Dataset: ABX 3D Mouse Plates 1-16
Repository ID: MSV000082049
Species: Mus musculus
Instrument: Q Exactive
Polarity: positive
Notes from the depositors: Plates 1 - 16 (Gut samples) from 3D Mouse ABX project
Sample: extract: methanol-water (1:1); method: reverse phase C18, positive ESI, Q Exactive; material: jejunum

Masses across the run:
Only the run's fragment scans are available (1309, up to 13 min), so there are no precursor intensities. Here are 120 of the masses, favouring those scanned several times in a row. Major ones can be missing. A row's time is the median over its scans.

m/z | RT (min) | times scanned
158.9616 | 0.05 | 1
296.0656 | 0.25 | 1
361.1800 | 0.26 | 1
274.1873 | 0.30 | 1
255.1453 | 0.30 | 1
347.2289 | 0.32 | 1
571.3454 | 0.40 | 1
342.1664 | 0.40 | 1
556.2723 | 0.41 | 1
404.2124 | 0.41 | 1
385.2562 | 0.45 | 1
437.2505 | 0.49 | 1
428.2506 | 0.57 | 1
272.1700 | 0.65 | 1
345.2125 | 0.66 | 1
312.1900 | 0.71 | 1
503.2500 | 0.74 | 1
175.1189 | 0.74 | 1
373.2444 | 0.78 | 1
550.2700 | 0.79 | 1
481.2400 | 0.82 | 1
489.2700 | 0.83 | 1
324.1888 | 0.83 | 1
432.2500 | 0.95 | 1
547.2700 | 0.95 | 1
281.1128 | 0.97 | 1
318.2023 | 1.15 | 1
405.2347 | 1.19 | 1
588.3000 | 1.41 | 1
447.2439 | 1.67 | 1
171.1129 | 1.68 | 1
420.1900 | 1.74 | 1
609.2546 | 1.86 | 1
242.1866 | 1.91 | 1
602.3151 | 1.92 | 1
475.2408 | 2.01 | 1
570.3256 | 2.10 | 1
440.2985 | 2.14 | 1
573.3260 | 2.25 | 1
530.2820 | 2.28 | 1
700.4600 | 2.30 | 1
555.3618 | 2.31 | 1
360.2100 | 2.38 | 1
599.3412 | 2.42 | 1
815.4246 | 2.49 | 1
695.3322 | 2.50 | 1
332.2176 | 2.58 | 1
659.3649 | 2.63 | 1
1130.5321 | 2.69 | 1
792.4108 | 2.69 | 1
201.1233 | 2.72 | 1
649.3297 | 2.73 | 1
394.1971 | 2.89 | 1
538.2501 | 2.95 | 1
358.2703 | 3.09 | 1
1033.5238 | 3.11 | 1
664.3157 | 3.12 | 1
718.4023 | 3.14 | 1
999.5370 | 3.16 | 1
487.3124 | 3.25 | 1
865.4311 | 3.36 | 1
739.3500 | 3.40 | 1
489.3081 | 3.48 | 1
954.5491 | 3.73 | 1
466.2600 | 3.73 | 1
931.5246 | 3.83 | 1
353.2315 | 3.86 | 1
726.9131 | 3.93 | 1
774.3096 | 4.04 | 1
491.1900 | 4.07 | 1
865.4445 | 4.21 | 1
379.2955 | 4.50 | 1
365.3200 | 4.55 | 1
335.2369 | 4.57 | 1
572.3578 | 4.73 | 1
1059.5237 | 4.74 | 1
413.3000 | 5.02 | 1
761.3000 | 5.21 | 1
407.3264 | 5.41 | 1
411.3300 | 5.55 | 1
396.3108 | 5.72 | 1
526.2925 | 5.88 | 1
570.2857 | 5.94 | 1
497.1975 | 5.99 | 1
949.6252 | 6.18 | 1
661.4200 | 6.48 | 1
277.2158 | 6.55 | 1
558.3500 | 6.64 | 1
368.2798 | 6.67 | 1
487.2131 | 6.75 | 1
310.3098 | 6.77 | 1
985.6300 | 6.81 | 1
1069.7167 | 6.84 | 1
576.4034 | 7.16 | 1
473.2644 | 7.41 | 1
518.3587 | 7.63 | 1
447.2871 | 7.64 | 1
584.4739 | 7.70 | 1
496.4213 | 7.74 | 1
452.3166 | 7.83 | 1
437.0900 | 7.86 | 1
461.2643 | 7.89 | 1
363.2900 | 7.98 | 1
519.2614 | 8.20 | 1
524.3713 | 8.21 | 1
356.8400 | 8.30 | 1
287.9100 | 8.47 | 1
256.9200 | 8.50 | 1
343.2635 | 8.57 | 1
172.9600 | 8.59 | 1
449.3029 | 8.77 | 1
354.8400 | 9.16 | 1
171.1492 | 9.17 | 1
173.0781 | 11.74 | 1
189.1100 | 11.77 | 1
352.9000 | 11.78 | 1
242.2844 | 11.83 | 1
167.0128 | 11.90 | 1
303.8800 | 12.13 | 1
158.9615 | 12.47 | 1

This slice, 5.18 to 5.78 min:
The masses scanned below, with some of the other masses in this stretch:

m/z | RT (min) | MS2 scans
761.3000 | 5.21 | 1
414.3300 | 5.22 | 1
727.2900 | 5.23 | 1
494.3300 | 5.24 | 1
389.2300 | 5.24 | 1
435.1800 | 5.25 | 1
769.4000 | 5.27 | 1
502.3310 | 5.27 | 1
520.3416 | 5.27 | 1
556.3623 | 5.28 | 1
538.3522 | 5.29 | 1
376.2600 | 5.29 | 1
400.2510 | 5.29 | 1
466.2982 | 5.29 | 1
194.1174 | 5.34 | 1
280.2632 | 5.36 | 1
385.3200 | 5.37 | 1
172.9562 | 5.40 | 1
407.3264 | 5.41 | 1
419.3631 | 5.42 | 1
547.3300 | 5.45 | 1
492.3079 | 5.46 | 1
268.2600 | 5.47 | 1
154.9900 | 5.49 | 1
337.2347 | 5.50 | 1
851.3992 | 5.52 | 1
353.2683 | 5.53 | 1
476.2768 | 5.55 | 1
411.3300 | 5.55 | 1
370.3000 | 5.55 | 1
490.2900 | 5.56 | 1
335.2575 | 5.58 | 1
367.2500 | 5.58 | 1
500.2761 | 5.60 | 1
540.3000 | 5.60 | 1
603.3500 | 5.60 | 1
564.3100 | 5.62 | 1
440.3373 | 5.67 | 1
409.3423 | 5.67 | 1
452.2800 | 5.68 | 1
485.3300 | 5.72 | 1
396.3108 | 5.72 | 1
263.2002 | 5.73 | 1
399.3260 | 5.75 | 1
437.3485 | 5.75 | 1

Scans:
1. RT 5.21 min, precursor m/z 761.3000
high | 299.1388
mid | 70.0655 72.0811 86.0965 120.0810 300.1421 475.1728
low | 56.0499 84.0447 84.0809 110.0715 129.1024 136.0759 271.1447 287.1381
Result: Ion formula probably C39H45N4O12+.

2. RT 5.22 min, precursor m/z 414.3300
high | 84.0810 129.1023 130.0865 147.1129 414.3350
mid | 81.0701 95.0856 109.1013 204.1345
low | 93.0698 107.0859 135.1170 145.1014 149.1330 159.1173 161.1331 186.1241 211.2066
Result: By mass alone: 147.1129 C6H15N2O2+, 130.0865 C6H12NO2+, 109.1013 C8H13+, 95.0856 C7H11+, 84.0810 C5H10N+. Often a marker: 84.0810 (lysine or pipecolate immonium); isomers are possible. No formula scored well. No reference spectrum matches.

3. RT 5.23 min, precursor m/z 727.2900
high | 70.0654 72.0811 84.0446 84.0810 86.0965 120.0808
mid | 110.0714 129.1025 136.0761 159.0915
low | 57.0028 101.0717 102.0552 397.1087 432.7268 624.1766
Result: By mass alone: 120.0808 C8H10N+, 86.0965 C5H12N+, 84.0446 C4H6NO+, 72.0811 C4H10N+, 70.0654 C4H8N+. Often a marker: 120.0808 (phenylalanine immonium), 86.0965 (leucine or isoleucine immonium), 84.0446 (glutamate or glutamine fragment); isomers are possible. Formula candidates: C27H48N6O15P+, score 0.18. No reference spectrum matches.

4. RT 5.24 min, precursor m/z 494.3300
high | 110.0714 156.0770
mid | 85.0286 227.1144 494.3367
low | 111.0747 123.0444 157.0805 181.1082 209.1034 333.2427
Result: By mass alone: 156.0770 C6H10N3O2+, 123.0444 C7H7O2+, 110.0714 C5H8N3+, 85.0286 C4H5O2+. Often a marker: 110.0714 (histidine immonium); isomers are possible. No formula scored well. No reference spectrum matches.

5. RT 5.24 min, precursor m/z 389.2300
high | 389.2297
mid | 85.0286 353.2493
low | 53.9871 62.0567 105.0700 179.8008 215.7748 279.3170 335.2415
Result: Ion formula probably C21H34NaO5+.

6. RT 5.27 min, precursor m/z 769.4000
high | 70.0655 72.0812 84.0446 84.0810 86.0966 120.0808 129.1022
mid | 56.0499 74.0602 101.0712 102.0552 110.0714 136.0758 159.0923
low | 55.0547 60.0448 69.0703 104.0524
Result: By mass alone: 120.0808 C8H10N+, 86.0966 C5H12N+, 84.0810 C5H10N+, 72.0812 C4H10N+, 70.0655 C4H8N+. Often a marker: 120.0808 (phenylalanine immonium), 86.0966 (leucine or isoleucine immonium), 84.0810 (lysine or pipecolate immonium); isomers are possible. No formula scored well. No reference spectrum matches.

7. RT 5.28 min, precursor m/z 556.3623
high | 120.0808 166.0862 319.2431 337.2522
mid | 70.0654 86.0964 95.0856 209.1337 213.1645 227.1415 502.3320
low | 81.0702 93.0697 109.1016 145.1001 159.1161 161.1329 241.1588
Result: Losses from the precursor: 3 H2O to 502.3320. [M+H]+ of C33H49NO6; best candidate, uncertain: Phe-CA, CC(CCC(=O)NC(Cc1ccccc1)C(=O)O)C1CCC2C3C(O)CC4CC(O)CCC4(C)C3CC(O)C12C.
Possible structures for C33H49NO6 [M+H]+ (probability):
Phe-CA, CC(CCC(=O)NC(Cc1ccccc1)C(=O)O)C1CCC2C3C(O)CC4CC(O)CCC4(C)C3CC(O)C12C 0.53
other 0.47

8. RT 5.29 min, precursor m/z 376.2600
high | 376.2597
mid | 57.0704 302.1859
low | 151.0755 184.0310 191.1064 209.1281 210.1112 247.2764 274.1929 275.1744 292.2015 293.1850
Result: [M+H]+ of C21H33N3O3, probably CC(C)(C)C(=O)Nc1cc(NC(=O)C(C)(C)C)cc(NC(=O)C(C)(C)C)c1.
Possible structures for C21H33N3O3 [M+H]+ (probability):
CC(C)(C)C(=O)Nc1cc(NC(=O)C(C)(C)C)cc(NC(=O)C(C)(C)C)c1 0.73
other 0.27

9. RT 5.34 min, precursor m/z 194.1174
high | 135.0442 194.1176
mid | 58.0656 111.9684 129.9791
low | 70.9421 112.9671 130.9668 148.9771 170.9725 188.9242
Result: Losses from the precursor: C3H9N to 135.0442. The ion is C11H16NO2+. This scan alone may not settle the call.
Possible structures for C11H16NO2 [M]+ (probability):
(4-carboxyphenyl)methyl-trimethylazanium, C[N+](C)(C)Cc1ccc(C(=O)O)cc1 0.47
other 0.53

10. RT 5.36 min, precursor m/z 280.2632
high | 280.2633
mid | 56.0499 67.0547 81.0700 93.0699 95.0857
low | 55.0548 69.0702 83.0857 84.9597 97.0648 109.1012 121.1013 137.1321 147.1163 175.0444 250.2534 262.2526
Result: Losses from the precursor: H2O to 262.2526, CH2O to 250.2534. A weak lead: SPB 18:2;O2, C18H35NO2, [M+H-H2O]+.

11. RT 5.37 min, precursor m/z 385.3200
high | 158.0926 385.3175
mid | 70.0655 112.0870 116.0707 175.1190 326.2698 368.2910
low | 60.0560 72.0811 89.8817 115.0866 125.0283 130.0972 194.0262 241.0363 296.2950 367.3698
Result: [M+H]+ of C20H40N4O3; a weak lead is C14:0 N-Acyl Arginine, CCCCCCCCCCCCCC(=O)NC(CCCN=C(N)N)C(=O)O or something close to it.

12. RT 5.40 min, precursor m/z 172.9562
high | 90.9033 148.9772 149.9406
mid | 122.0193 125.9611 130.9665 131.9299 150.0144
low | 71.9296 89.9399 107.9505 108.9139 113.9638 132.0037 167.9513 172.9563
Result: Reads as inorganic or metal-containing ion.

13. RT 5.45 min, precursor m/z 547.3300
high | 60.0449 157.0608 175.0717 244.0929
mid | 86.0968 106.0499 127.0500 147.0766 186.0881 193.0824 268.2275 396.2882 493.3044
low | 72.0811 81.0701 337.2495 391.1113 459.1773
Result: By mass alone: 157.0608 C6H9N2O3+, 147.0766 C5H11N2O3+, 106.0499 C3H8NO3+, 86.0968 C5H12N+, 60.0449 C2H6NO+. No formula scored well. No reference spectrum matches.

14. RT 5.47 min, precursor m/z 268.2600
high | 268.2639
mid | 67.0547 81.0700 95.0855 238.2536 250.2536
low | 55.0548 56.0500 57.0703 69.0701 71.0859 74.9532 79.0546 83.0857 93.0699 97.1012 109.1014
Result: By mass alone: 67.0547 C5H7+, 57.0703 C4H9+, 56.0500 C3H6N+, 55.0548 C4H7+. No formula scored well. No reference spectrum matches.

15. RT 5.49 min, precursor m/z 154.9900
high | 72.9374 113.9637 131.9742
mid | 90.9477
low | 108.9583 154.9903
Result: Reads as inorganic or metal-containing ion.

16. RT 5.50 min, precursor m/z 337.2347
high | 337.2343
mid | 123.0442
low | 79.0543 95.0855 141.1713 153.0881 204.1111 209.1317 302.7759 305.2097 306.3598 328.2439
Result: Losses from the precursor: CH4O to 305.2097. Ion formula probably C18H34NaO4+.
Possible structures for C18H34O4 [M+Na]+ (probability):
Octadecanedioic acid, O=C(O)CCCCCCCCCCCCCCCCC(=O)O 0.16
5-tridecanoyloxypentanoic acid, CCCCCCCCCCCCC(=O)OCCCCC(=O)O 0.04
other 0.80

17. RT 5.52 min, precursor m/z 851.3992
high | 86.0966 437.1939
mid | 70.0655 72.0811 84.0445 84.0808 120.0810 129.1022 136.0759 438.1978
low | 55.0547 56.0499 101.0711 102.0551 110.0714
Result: By mass alone: 120.0810 C8H10N+, 86.0966 C5H12N+, 84.0445 C4H6NO+, 72.0811 C4H10N+, 70.0655 C4H8N+. Often a marker: 120.0810 (phenylalanine immonium), 86.0966 (leucine or isoleucine immonium), 70.0655 (proline immonium); isomers are possible. No formula scored well. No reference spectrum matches.

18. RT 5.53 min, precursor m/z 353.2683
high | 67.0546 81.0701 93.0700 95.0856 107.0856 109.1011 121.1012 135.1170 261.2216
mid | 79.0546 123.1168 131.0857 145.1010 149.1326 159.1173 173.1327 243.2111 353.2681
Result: A weak lead: MG 18:3, C21H36O4, [M+H]+.

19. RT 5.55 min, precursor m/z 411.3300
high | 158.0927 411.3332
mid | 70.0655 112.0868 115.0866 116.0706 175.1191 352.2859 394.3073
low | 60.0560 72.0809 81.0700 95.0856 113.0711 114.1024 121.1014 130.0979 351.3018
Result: By mass alone: 158.0927 C6H12N3O2+, 116.0706 C5H10NO2+, 115.0866 C5H11N2O+, 112.0868 C5H10N3+, 70.0655 C4H8N+. Often a marker: 70.0655 (proline immonium); isomers are possible. No formula scored well. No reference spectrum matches.

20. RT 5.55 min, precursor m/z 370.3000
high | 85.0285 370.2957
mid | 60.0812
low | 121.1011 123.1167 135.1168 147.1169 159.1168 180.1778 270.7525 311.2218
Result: By mass alone: 85.0285 C4H5O2+, 60.0812 C3H10N+. Often a marker: 85.0285 (the acylcarnitine marker); isomers are possible. No formula scored well. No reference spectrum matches.

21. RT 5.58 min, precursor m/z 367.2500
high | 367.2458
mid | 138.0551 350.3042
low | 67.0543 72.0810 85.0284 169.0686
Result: By mass alone: 138.0551 C7H8NO2+, 85.0284 C4H5O2+, 72.0810 C4H10N+, 67.0543 C5H7+. No formula scored well. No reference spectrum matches.

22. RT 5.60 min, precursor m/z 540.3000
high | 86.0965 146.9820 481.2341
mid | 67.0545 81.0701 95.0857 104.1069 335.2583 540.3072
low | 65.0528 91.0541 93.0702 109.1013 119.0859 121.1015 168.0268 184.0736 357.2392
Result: By mass alone: 104.1069 C5H14NO+, 95.0857 C7H11+, 86.0965 C5H12N+, 81.0701 C6H9+, 67.0545 C5H7+. Often a marker: 104.1069 (choline); isomers are possible. No formula scored well. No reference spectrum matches.

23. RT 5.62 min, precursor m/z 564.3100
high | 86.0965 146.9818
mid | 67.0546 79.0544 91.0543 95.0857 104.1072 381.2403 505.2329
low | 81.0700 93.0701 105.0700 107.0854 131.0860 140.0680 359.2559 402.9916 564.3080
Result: By mass alone: 104.1072 C5H14NO+, 95.0857 C7H11+, 86.0965 C5H12N+, 79.0544 C6H7+, 67.0546 C5H7+. Often a marker: 86.0965 (leucine or isoleucine immonium); isomers are possible. Formula candidates: C25H52NNaO7PS+, score 0.09. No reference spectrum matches.

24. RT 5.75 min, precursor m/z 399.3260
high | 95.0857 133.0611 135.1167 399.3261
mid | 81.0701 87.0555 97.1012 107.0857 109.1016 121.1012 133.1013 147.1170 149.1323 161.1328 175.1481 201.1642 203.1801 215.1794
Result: The ion is C27H43O2+. Class: Steroids and steroid derivatives. This scan alone may not settle the call.

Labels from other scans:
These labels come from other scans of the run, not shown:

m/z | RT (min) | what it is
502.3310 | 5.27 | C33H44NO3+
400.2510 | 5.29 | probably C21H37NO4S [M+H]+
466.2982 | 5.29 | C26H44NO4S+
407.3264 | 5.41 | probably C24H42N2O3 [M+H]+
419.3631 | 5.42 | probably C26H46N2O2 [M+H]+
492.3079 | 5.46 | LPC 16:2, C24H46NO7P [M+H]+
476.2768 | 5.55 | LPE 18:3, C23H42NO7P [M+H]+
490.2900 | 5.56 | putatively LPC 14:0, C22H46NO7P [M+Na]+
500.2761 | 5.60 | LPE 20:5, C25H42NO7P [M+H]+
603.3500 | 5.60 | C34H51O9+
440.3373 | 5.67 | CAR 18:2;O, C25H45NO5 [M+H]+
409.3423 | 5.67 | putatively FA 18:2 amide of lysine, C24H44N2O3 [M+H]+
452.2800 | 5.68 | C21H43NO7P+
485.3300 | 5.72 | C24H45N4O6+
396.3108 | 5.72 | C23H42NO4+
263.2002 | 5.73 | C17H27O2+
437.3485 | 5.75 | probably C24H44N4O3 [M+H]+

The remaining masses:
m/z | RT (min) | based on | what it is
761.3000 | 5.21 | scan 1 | tentatively C39H45N4O12+
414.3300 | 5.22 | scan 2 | no label
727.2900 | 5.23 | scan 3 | no label
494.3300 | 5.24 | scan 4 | no label
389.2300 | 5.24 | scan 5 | tentatively C21H34NaO5+
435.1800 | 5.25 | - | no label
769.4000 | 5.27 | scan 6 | no label
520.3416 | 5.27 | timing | probably [M+H-2H2O]+ of the molecule that gives 556.3623 (tentatively Phe-CA)
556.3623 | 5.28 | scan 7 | tentatively Phe-CA, C33H49NO6 [M+H]+
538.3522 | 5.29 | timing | probably [M+H-H2O]+ of the molecule that gives 556.3623 (tentatively Phe-CA)
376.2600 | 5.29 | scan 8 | likely CC(C)(C)C(=O)Nc1cc(NC(=O)C(C)(C)C)cc(NC(=O)C(C)(C)C)c1, C21H33N3O3 [M+H]+, usually a lab contaminant
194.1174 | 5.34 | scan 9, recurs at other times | probably C11H16NO2+ (perhaps background, or a peak's tail)
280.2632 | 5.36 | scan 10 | tentatively SPB 18:2;O2, C18H35NO2 [M+H-H2O]+
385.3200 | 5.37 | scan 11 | tentatively C14:0 N-Acyl Arginine or an isomer, C20H40N4O3 [M+H]+
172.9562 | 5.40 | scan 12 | probably an inorganic or metal-containing ion
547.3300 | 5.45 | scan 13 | no label
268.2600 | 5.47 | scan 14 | no label
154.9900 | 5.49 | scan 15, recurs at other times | probably an inorganic or metal-containing ion (perhaps background, or a peak's tail)
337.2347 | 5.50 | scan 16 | tentatively C18H34NaO4+
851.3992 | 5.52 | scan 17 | no label
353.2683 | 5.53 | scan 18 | tentatively MG 18:3, C21H36O4 [M+H]+
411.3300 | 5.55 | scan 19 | no label
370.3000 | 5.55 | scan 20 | no label
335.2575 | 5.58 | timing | probably [M+H-H2O]+ of the molecule that gives 353.2683 (tentatively MG 18:3)
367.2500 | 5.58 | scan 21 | no label
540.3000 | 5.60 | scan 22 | no label
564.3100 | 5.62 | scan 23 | no label
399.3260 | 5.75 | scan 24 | probably C27H43O2+

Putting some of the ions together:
- At 5.28 min, 3 masses probably come from one molecule, tentatively Phe-CA (C33H49NO6): 556.3623 [M+H]+, 538.3522 [M+H-H2O]+ and 520.3416 [M+H-2H2O]+.
- At 5.53 min, 2 masses probably come from one molecule, tentatively MG 18:3 (C21H36O4): 353.2683 [M+H]+ and 335.2575 [M+H-H2O]+.